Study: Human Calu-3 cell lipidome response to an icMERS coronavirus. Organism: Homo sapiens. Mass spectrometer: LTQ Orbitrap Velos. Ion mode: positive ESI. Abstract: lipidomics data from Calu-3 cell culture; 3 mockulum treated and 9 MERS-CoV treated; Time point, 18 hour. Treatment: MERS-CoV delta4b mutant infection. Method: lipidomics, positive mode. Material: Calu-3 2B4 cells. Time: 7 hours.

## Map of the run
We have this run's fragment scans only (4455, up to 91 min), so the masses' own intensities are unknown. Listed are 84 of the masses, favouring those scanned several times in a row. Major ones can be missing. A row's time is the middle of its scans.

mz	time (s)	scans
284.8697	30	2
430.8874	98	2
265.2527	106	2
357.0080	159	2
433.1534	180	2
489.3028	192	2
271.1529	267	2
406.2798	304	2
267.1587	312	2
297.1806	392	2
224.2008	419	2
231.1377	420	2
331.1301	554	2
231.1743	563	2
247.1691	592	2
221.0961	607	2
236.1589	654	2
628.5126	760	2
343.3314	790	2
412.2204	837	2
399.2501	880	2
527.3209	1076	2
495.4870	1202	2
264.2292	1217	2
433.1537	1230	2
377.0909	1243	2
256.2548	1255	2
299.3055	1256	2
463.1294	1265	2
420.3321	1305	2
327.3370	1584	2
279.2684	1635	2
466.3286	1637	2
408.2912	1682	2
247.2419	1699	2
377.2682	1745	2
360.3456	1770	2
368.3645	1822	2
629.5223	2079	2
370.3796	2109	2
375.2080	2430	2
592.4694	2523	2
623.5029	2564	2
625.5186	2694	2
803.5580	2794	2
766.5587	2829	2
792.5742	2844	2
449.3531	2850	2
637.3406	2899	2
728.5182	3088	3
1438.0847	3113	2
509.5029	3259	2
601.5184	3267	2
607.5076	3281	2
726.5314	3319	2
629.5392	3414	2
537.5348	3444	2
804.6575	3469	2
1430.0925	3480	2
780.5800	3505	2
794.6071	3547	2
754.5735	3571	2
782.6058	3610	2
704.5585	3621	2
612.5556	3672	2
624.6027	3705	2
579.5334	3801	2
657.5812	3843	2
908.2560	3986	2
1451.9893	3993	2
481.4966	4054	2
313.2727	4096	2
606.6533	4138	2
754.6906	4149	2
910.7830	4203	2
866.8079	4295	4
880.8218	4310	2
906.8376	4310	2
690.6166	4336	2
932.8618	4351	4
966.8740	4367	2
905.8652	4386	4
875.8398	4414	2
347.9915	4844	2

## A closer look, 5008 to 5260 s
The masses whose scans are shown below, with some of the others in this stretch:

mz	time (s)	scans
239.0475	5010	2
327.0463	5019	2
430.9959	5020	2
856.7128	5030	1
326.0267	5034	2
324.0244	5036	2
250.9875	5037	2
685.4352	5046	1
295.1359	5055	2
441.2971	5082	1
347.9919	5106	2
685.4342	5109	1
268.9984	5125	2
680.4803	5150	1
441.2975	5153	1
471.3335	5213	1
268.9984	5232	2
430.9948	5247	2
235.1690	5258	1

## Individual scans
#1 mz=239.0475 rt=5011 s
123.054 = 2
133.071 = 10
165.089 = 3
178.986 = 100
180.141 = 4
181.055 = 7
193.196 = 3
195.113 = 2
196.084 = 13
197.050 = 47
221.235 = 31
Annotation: Likely inorganic or metal-containing ion. A better scan would help confirm this. Confidence 0.69.

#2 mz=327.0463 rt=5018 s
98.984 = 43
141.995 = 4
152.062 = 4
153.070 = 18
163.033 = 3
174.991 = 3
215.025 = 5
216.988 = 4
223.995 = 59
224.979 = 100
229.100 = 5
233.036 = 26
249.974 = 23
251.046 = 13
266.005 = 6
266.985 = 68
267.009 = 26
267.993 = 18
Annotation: Tentative composition C13H15N2O4S2+. A better scan would help confirm this.

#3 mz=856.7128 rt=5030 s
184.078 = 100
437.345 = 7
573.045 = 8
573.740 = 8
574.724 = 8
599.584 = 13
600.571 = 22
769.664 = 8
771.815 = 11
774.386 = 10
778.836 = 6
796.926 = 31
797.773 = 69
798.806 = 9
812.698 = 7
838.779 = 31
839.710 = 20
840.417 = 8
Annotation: Tentative composition C50H99NO7P+. Some main peaks are unassigned, so the spectrum may be mixed.

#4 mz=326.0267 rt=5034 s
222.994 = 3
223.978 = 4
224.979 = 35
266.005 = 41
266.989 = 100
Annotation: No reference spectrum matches. Formula candidates: C14H7F3NO5+ 0.35; C12H12N3O4S2+ 0.09. Mass differences fit C2H4O2 to 266.005.

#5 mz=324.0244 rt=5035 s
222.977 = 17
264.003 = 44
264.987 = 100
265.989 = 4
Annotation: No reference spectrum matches. Formula candidates: C8H16KNO8P+ 0.34. Mass differences fit C2H4O2 to 264.003.

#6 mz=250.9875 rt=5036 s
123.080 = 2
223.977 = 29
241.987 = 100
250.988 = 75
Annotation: Likely inorganic or metal-containing ion. Confidence 0.80.

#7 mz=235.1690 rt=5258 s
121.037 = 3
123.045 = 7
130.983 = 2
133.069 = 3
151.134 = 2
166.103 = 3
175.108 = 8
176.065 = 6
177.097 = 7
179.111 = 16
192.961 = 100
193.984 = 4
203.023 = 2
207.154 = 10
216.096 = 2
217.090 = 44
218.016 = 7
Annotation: Tentative composition C15H23O2+. This spectrum alone may not be enough to confirm it. Some main peaks are unassigned, so the spectrum may be mixed.

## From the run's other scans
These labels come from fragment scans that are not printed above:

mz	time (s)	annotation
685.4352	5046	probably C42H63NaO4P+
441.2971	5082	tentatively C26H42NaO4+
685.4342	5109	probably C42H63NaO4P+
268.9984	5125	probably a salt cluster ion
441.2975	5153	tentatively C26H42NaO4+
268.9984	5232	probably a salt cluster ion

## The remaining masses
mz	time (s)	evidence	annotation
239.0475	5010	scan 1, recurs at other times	probably an inorganic or metal-containing ion (perhaps background, or a peak's tail)
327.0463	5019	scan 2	tentatively C13H15N2O4S2+
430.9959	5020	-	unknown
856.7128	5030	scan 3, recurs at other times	tentatively C50H99NO7P+ (the spectrum may be mixed) (perhaps background, or a peak's tail)
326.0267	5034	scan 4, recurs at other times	unknown (perhaps background, or a peak's tail)
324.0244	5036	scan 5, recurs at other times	unknown (perhaps background, or a peak's tail)
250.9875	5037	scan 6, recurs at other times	probably an inorganic or metal-containing ion (perhaps background, or a peak's tail)
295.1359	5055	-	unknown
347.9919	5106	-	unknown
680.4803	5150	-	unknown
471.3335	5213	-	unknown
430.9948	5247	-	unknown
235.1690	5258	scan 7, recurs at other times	tentatively C15H23O2+ (the spectrum may be mixed) (perhaps background, or a peak's tail)